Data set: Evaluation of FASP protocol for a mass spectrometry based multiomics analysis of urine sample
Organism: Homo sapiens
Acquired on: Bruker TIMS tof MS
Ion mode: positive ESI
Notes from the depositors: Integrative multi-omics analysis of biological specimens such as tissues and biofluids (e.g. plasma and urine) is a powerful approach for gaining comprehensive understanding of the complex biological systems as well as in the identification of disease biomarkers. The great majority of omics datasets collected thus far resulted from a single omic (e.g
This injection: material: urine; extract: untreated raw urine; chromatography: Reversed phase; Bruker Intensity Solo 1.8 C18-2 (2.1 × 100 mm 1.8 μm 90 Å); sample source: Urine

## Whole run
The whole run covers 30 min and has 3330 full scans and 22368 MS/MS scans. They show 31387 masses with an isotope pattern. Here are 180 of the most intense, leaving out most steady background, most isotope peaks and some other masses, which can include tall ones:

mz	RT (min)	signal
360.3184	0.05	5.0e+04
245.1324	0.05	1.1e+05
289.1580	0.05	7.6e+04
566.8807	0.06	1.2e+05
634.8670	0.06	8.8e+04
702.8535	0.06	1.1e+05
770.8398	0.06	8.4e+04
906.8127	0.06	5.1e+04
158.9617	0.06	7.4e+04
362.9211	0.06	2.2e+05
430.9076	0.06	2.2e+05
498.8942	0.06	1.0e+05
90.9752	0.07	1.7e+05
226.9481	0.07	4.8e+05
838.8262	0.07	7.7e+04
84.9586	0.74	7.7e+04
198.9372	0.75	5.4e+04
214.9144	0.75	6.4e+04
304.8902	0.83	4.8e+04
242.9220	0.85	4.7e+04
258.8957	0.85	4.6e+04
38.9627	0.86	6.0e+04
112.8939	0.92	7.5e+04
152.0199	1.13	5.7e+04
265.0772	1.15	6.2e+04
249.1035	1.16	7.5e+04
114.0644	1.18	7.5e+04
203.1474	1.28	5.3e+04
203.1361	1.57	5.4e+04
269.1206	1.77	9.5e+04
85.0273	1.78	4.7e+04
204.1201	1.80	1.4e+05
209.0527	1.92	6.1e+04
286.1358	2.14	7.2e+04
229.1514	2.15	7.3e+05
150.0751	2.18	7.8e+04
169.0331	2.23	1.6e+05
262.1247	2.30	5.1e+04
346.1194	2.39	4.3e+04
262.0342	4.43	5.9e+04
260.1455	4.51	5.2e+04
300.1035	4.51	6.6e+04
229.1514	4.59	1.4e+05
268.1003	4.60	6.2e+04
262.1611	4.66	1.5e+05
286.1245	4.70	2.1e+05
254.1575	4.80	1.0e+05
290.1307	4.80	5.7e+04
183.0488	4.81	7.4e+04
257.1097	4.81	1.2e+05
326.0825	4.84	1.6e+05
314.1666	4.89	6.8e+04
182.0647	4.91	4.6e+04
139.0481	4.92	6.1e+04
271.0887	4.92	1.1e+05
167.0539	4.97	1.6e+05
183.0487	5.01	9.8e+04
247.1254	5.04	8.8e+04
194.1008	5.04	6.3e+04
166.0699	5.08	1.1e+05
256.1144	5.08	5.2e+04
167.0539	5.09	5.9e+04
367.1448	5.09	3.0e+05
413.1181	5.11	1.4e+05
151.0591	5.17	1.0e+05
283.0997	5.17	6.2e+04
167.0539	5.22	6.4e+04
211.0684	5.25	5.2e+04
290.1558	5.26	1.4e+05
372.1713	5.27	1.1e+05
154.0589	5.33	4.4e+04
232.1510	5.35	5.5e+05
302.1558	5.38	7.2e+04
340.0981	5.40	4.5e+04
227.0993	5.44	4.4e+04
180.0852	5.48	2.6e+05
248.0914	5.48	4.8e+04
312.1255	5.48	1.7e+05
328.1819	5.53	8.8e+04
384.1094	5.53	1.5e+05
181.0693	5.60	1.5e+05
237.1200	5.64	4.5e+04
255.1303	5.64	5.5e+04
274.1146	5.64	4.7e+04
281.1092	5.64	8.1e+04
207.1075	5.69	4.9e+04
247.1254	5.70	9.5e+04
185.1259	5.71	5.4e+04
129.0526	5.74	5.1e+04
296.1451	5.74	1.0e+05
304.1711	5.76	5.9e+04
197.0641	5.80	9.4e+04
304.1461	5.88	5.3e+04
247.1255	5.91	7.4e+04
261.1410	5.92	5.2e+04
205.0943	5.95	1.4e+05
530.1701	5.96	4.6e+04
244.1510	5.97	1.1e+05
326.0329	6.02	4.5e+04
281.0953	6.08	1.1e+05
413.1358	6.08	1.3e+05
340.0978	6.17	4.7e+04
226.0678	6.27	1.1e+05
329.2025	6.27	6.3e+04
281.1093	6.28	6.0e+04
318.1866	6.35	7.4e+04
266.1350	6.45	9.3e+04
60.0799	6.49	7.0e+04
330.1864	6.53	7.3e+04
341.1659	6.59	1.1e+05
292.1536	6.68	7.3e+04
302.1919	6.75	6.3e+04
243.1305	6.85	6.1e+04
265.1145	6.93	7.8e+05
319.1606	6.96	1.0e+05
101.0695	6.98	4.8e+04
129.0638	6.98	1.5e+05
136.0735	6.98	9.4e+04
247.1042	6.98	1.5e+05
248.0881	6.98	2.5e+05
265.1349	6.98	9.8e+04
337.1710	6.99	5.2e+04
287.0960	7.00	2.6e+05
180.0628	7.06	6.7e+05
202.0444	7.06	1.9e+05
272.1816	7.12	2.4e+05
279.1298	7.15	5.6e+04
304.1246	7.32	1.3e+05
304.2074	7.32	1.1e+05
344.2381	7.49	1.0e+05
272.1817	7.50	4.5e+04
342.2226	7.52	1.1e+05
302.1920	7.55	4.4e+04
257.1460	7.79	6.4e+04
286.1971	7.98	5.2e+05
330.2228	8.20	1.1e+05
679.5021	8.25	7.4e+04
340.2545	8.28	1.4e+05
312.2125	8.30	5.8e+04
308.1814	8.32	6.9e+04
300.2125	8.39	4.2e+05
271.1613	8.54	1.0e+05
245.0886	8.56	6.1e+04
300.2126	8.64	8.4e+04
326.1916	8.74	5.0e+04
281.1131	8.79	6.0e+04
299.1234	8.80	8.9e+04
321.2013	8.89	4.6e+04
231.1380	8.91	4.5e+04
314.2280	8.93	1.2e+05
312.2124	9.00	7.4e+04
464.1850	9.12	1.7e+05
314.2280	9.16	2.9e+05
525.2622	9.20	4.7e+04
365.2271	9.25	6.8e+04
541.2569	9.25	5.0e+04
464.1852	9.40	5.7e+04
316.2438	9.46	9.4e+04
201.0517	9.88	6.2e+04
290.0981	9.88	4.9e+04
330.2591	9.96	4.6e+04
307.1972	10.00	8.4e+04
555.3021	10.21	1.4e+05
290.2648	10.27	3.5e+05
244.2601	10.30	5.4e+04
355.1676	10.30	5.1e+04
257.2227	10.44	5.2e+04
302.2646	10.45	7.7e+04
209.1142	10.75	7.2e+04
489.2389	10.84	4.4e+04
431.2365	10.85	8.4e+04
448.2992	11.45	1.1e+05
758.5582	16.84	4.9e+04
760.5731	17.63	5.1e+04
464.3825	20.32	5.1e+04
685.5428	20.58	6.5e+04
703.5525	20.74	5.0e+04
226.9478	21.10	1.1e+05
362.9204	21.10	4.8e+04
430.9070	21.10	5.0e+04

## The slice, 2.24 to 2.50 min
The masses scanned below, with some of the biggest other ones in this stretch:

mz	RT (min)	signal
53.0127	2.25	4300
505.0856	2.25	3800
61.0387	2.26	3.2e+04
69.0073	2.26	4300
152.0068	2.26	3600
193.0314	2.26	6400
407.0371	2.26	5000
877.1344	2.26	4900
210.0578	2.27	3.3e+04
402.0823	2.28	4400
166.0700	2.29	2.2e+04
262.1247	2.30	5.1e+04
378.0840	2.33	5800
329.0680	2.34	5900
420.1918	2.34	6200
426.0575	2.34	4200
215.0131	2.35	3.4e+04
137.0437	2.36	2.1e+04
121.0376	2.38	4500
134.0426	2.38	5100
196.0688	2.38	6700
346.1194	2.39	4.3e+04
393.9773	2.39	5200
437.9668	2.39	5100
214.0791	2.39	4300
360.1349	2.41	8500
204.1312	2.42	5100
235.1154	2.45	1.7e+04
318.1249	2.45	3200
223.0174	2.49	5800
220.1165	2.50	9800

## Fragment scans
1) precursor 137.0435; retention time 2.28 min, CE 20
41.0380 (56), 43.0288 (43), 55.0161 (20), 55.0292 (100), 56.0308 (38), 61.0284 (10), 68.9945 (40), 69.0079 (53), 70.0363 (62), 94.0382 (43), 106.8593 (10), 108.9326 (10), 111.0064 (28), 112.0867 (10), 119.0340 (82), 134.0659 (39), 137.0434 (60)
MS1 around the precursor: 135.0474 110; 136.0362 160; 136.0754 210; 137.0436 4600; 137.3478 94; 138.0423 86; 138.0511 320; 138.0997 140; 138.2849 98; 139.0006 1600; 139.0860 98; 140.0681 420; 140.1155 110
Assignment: C5H5N4O+; most likely C5H4N4O as [M+H]+. No structure assigned. This scan alone may not settle the call. Estimated probability 0.77.
Peak assignments: 41.0380 = C3H5+ loss of C2N4O | 55.0292 = C2H3N2+ loss of C3H2N2O | 69.0079 = C2HN2O+ loss of C3H4N2 | 94.0382 = C4H4N3+ loss of HNCO | 119.0340 = C5H3N4+ loss of H2O | 137.0434 = C5H5N4O+ (precursor)
Candidates for C5H4N4O [M+H]+, with the chance of each: Allopurinol, Oc1ncnc2n[nH]cc12 0.27 | 8H-purin-2-ol, Oc1ncc2c(n1)=NCN=2 0.08 | Hypoxanthine, Oc1ncnc2nc[nH]c12 0.05 | none of these 0.60

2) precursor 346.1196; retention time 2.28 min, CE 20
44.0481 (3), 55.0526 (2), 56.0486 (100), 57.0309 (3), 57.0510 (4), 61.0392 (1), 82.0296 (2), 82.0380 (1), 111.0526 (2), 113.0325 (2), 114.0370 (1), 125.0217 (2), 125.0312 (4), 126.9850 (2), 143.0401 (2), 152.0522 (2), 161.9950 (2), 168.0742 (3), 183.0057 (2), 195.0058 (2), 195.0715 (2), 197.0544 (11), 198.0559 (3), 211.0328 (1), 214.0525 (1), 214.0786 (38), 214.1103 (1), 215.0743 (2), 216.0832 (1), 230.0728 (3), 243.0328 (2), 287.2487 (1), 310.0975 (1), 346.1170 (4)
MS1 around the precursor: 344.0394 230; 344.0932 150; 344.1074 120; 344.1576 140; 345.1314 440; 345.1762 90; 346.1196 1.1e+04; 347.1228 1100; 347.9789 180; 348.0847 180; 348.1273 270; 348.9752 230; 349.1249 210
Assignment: [M+H]+ of C13H19N3O8; best candidate, uncertain: 3-(3-amino-3-carboxypropyl)uridine, NC(CCn1c(=O)ccn(C2OC(CO)C(O)C2O)c1=O)C(=O)O. Estimated probability 0.66. Likely class: Pyrimidine nucleosides.
Peak assignments: 56.0486 = C3H6N+ | 197.0544 = C8H9N2O4+ loss of C5H11NO4
Candidates for C13H19N3O8 [M+H]+, with the chance of each: 3-(3-amino-3-carboxypropyl)uridine, NC(CCn1c(=O)ccn(C2OC(CO)C(O)C2O)c1=O)C(=O)O 0.66 | NC(CC(=O)O)Cn1c(=O)ccn(C2OC(CO)C(O)C2O)c1=O 0.03 | none of these 0.31

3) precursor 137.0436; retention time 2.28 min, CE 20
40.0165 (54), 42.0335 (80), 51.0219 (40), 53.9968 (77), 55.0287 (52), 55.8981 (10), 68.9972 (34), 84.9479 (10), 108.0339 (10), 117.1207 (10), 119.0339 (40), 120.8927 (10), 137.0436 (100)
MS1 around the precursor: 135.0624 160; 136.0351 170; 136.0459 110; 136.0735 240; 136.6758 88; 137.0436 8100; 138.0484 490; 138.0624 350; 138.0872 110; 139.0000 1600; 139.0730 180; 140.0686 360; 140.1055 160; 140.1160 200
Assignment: C5H5N4O+; most likely C5H4N4O as [M+H]+. No structure assigned. This scan alone may not settle the call. Estimated probability 0.78.
Peak assignments: 40.0165 = C2H2N+ loss of C3H3N3O | 42.0335 = C2H4N+ loss of C3HN3O | 53.9968 = C2NO+ loss of C3H5N3 | 55.0287 = C2H3N2+ loss of C3H2N2O | 119.0339 = C5H3N4+ loss of H2O | 137.0436 = C5H5N4O+ (precursor)
Candidates for C5H4N4O [M+H]+, with the chance of each: Allopurinol, Oc1ncnc2n[nH]cc12 0.27 | 8H-purin-2-ol, Oc1ncc2c(n1)=NCN=2 0.08 | Hypoxanthine, Oc1ncnc2nc[nH]c12 0.05 | none of these 0.60

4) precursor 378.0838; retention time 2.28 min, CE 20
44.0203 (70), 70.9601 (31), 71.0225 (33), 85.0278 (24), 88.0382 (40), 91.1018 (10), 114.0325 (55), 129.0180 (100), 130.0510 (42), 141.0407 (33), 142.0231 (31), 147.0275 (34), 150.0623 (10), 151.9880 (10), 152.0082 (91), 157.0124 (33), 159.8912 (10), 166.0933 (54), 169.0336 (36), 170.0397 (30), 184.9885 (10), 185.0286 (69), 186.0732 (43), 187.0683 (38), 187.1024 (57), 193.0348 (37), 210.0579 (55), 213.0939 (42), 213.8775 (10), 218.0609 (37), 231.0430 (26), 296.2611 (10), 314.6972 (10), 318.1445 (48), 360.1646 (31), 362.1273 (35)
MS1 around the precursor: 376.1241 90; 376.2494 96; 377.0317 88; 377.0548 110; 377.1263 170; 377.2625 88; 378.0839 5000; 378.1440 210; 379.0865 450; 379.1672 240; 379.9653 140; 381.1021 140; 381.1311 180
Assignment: Tentative composition C12H12N9O6+. This ion alone may not settle the call. Estimated probability 0.85.
Peak assignments: 85.0278 = C4H5O2+ | 88.0382 = C3H6NO2+ | 141.0407 = C4H5N4O2+ | 142.0231 = C4H4N3O3+ | 169.0336 = C5H5N4O3+ | 185.0286 = C5H5N4O4+ loss of C7H7N5O2 | 193.0348 = C7H5N4O3+ loss of C5H7N5O3

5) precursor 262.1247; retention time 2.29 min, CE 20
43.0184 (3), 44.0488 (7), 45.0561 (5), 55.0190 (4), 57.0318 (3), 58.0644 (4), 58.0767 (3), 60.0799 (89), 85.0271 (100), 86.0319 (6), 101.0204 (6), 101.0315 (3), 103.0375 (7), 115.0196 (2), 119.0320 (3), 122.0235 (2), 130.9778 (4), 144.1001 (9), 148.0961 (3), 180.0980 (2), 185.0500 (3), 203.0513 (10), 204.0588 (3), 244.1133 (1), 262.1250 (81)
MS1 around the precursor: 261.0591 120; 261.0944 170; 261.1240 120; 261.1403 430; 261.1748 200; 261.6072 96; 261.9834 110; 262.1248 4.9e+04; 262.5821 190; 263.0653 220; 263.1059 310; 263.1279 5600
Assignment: A weak lead: CAR 4:1;O2, C11H19NO6, [M+H]+. Estimated probability 0.56.
Peak assignments: 44.0488 = C2H6N+ | 55.0190 = C3H3O+ | 60.0799 = C3H10N+ | 85.0271 = C4H5O2+ loss of C7H15NO4 | 103.0375 = C4H7O3+ loss of C7H13NO3 | 144.1001 = C7H14NO2+ loss of C4H6O4 | 262.1250 = C11H20NO6+ (precursor)

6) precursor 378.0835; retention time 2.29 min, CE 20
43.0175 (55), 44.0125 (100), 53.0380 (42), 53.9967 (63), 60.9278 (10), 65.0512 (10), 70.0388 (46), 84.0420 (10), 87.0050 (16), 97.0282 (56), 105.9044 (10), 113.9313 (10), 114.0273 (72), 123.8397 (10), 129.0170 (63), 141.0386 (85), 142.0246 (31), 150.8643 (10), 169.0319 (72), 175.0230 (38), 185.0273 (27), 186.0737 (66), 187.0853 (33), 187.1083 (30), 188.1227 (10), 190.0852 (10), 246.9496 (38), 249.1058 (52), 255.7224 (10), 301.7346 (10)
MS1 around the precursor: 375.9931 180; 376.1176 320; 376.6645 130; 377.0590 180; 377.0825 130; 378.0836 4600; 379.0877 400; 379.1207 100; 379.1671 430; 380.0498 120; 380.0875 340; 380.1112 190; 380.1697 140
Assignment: Tentative composition C12H12N9O6+. This ion alone may not settle the call. Estimated probability 0.77.
Peak assignments: 43.0175 = C2H3O+ | 44.0125 = CH2NO+ | 53.0380 = C4H5+ | 53.9967 = C2NO+ | 97.0282 = C5H5O2+ | 142.0246 = C4H4N3O3+

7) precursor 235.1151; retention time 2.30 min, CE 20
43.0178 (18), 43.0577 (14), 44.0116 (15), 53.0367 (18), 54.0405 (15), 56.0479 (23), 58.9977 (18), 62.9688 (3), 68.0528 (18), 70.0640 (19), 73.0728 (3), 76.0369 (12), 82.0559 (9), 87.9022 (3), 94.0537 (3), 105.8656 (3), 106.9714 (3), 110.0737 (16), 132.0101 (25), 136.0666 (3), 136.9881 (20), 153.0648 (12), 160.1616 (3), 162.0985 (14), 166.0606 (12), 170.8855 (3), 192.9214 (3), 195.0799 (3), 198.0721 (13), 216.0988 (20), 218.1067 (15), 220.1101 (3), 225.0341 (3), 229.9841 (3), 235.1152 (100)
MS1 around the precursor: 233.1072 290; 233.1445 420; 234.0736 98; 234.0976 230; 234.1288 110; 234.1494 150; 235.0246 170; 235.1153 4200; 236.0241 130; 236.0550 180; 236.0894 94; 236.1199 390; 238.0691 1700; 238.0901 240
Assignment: Ion formula C11H15N4O2+; adduct and structure open. This scan alone may not settle the call.

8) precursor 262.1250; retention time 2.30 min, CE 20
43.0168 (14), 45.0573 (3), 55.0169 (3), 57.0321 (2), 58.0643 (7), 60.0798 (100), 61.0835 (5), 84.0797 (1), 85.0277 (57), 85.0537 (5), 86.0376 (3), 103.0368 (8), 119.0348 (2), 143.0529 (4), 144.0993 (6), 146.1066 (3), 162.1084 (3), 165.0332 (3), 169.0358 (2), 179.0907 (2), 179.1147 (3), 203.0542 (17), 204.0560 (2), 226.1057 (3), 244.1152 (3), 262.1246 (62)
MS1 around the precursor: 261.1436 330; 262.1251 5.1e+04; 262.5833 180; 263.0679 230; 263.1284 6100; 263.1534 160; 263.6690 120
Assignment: A weak lead: CAR 4:1;O2, C11H19NO6, [M+H]+. Estimated probability 0.53.
Peak assignments: 43.0168 = C2H3O+ | 58.0643 = C3H8N+ | 60.0798 = C3H10N+ | 85.0277 = C4H5O2+ loss of C7H15NO4 | 103.0368 = C4H7O3+ loss of C7H13NO3 | 144.0993 = C7H14NO2+ loss of C4H6O4 | 203.0542 = C8H11O6+ loss of C3H9N | 262.1246 = C11H20NO6+ (precursor)

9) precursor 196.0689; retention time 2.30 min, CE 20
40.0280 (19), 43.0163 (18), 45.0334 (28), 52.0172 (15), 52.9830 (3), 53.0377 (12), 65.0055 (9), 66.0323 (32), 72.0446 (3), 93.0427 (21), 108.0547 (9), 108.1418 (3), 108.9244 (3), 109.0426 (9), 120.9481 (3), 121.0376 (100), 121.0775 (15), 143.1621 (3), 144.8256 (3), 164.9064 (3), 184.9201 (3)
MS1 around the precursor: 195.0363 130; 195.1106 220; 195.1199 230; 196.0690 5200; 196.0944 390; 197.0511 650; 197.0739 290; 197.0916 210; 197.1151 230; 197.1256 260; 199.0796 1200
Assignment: C8H10N3O3+; most likely C8H9N3O3 as [M+H]+. No structure assigned. Estimated probability 0.81.
Peak assignments: 45.0334 = C2H5O+ loss of C6H5N3O2 | 52.0172 = C3H2N+ loss of C5H8N2O3 | 53.0377 = C4H5+ loss of C4H5N3O3 | 66.0323 = C4H4N+ loss of C4H6N2O3 | 93.0427 = C5H5N2+ loss of C3H5NO3 | 108.0547 = C5H6N3+ loss of C3H4O3 | 121.0376 = C6H5N2O+ loss of C2H5NO2
Candidates for C8H9N3O3 [M+H]+, with the chance of each: O=C(O)CNC(=O)C=Cc1cnc[nH]1 (in silico) 0.14 | none of these 0.86

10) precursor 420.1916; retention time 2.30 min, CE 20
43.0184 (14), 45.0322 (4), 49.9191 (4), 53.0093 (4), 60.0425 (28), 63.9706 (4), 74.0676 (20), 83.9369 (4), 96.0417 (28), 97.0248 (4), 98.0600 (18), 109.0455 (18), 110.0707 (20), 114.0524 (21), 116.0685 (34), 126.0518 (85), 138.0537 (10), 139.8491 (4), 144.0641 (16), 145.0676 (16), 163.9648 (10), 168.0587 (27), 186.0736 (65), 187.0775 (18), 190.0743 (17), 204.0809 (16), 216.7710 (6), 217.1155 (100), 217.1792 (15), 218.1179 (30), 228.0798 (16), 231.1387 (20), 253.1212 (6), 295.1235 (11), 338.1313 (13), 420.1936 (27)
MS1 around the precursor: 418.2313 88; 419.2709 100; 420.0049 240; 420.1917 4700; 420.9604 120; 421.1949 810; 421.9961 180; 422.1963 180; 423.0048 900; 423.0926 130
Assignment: C17H30N3O9+; most likely C17H29N3O9 as [M+H]+. No structure assigned. Estimated probability 0.90. Likely class: Organooxygen compounds. This scan alone may not settle the call.
Peak assignments: 43.0184 = C2H3O+ | 60.0425 = C2H6NO+ | 98.0600 = C5H8NO+ | 110.0707 = C5H8N3+ | 116.0685 = C5H10NO2+ | 138.0537 = C7H8NO2+ | 144.0641 = C6H10NO3+ | 168.0587 = C3H10N3O5+ | 186.0736 = C8H12NO4+ | 204.0809 = C15H10N+ | 217.1155 = C9H17N2O4+ | 217.1792 = C12H25O3+ | 231.1387 = C15H19O2+ | 338.1313 = C15H20N3O6+ | 420.1936 = C17H30N3O9+ (precursor)
Candidates for C17H29N3O9 [M+H]+, with the chance of each: CC(=O)NC1C(OC(C)C(N)C(=O)N2CCCC2C(=O)O)OC(CO)C(O)C1O (in silico) 0.16 | none of these 0.84

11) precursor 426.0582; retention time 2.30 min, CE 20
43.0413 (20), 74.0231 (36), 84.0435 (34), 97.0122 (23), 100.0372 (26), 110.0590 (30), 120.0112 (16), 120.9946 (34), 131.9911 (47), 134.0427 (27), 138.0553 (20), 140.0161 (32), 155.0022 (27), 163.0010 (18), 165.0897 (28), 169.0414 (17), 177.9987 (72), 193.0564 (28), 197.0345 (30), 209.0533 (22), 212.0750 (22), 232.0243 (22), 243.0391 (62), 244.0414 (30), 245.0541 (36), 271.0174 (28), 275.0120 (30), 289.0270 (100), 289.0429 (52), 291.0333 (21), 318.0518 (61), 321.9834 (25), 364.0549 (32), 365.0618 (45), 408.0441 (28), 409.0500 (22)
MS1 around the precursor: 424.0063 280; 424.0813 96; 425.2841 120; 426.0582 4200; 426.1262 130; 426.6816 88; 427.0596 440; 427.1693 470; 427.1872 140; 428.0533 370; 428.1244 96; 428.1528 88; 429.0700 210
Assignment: Candidate ion formulas, none certain: C16H16N3O9S+, score 0.61. Top candidate: [M+H]+ of C16H15N3O9S. Assuming C16H16N3O9S+: assigned ions: 408.0441 C16H14N3O8S+, 365.0618 C15H13N2O9+, 289.0429 C13H9N2O6+, 245.0541 C12H9N2O4+, 243.0391 C12H7N2O4+, 209.0533 C9H9N2O4+, 177.9987 C4H4NO7+, 169.0414 C7H9N2OS+, 165.0897 C10H13O2+, 140.0161 C6H6NOS+, 138.0553 C7H8NO2+, 134.0427 C4H8NO4+, 120.9946 C3H5O3S+, 120.0112 C3H6NO2S+, 110.0590 C6H8NO+, 100.0372 C4H6NO2+, 84.0435 C4H6NO+, 74.0231 C2H4NO2+.

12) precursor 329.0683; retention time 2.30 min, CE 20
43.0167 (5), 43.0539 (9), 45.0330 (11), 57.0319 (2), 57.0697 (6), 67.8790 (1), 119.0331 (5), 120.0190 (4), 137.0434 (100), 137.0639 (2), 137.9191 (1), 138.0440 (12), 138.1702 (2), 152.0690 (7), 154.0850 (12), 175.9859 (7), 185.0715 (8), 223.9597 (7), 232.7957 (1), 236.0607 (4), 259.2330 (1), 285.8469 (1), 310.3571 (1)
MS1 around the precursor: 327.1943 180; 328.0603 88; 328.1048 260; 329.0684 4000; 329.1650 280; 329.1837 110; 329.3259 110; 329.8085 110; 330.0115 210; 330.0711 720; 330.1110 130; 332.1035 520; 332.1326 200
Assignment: Small ions: 57.0697 C4H9+, 45.0330 C2H5O+, 43.0539 C3H7+, 43.0167 C2H3O+.

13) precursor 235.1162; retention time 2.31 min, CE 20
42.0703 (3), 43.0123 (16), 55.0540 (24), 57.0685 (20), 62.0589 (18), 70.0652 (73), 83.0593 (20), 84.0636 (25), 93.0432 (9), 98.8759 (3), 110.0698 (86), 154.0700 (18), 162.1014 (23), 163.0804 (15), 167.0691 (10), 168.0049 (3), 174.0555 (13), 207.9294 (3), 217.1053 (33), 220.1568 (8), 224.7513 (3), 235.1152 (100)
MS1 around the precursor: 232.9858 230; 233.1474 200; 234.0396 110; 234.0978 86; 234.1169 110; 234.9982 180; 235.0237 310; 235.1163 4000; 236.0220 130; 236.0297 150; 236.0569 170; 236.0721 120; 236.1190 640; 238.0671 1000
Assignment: [M+H]+ of C11H14N4O2, probably Cyclo(his-pro), O=C1C(Cc2cnc[nH]2)N=C(O)C2CCCN12. Estimated probability 0.84. Likely class: Carboxylic acids and derivatives.
Peak assignments: 55.0540 = C4H7+ loss of C7H8N4O2 | 57.0685 = C4H9+ loss of C7H6N4O2 | 62.0589 = C2H8NO+ loss of C9H7N3O | 70.0652 = C4H8N+ pyrrolinium (proline/pyrrolidine immonium) | 83.0593 = C4H7N2+ from *Cc1cnc[nH]1 | 93.0432 = C5H5N2+ loss of C6H10N2O2 | 110.0698 = C5H8N3+ histidine immonium | 162.1014 = C9H12N3+ loss of C2H3NO2 | 174.0555 = C10H8NO2+ loss of CH7N3 | 217.1053 = C11H13N4O+ loss of H2O | 235.1152 = C11H15N4O2+ (precursor)
Candidates for C11H14N4O2 [M+H]+, with the chance of each: Cyclo(his-pro), O=C1C(Cc2cnc[nH]2)N=C(O)C2CCCN12 0.84 | none of these 0.16

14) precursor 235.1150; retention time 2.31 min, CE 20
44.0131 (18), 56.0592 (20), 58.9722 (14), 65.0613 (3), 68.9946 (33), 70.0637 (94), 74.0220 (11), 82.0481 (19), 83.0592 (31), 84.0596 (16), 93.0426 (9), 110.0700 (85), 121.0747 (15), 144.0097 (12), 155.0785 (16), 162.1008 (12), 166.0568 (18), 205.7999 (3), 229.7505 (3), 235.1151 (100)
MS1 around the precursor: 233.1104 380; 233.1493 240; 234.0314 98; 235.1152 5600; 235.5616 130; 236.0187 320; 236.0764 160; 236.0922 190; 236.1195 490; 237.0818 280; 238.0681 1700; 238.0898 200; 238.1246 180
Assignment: [M+H]+ of C11H14N4O2; best candidate, uncertain: Cyclo(his-pro), O=C1C(Cc2cnc[nH]2)N=C(O)C2CCCN12. Estimated probability 0.56.
Peak assignments: 44.0131 = CH2NO+ loss of C10H13N3O | 70.0637 = C4H8N+ loss of C7H7N3O2 | 83.0592 = C4H7N2+ loss of C7H8N2O2 | 93.0426 = C5H5N2+ loss of C6H10N2O2 | 110.0700 = C5H8N3+ loss of C6H7NO2 | 121.0747 = C7H9N2+ loss of C4H6N2O2 | 162.1008 = C9H12N3+ loss of C2H3NO2 | 235.1151 = C11H15N4O2+ (precursor)
Candidates for C11H14N4O2 [M+H]+, with the chance of each: Cyclo(his-pro), O=C1C(Cc2cnc[nH]2)N=C(O)C2CCCN12 0.56 | none of these 0.44

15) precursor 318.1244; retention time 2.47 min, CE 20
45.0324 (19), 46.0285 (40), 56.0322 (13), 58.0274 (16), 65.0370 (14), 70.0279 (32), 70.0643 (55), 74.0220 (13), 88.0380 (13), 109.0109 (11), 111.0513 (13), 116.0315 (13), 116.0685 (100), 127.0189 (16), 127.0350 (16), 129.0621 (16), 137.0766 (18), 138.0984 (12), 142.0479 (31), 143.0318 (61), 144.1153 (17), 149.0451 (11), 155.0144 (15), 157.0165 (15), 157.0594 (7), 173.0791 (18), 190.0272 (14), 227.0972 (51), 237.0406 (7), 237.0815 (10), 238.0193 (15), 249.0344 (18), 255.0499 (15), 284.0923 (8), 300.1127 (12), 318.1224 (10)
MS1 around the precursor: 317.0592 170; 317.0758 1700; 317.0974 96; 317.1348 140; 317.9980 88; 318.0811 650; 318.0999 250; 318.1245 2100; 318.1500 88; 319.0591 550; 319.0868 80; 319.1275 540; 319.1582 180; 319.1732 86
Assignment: Losses from the precursor: H2O to 300.1127. Small ions: 116.0685 C5H10NO2+, 88.0380 C3H6NO2+, 74.0220 C2H4NO2+, 70.0643 C4H8N+, 70.0279 C3H4NO+, 58.0274 C2H4NO+, 45.0324 C2H5O+. Possible markers: 70.0643 (proline immonium).

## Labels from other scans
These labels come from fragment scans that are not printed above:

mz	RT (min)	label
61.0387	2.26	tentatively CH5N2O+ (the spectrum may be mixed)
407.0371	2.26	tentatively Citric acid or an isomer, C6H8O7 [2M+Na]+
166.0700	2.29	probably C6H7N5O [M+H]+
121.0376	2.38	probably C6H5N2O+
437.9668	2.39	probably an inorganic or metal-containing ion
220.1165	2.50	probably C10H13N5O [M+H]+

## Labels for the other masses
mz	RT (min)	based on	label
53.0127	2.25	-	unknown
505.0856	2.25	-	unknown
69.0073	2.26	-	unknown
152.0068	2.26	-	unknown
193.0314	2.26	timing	probably [M+H]+ of the molecule that gives 407.0371 (tentatively Citric acid or an isomer)
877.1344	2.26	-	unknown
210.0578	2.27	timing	probably [M+NH4]+ of the molecule that gives 407.0371 (tentatively Citric acid or an isomer)
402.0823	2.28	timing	probably [2M+NH4]+ of the molecule that gives 407.0371 (tentatively Citric acid or an isomer)
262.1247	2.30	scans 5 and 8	tentatively CAR 4:1;O2, C11H19NO6 [M+H]+
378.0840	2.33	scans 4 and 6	tentatively C12H12N9O6+
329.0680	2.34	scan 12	unknown
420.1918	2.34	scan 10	probably C17H29N3O9 [M+H]+
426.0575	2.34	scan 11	unknown
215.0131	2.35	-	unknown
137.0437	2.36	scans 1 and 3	probably C5H4N4O [M+H]+
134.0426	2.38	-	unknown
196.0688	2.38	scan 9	probably C8H9N3O3 [M+H]+
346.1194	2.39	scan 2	tentatively 3-(3-amino-3-carboxypropyl)uridine, C13H19N3O8 [M+H]+
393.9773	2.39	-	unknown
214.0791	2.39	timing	probably an in-source fragment of the molecule that gives 346.1194 (tentatively 3-(3-amino-3-carboxypropyl)uridine)
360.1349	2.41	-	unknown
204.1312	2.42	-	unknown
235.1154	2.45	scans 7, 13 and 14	likely Cyclo(his-pro), C11H14N4O2 [M+H]+
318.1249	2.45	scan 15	unknown
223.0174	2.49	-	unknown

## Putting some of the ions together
- At 2.26 min, 4 masses probably come from one molecule, tentatively Citric acid or an isomer (C6H8O7): 407.0371 [2M+Na]+, 193.0314 [M+H]+, 210.0578 [M+NH4]+ and 402.0823 [2M+NH4]+.
- At 2.39 min, 2 masses probably come from one molecule, tentatively 3-(3-amino-3-carboxypropyl)uridine (C13H19N3O8): 346.1194 [M+H]+ and 214.0791 fragment.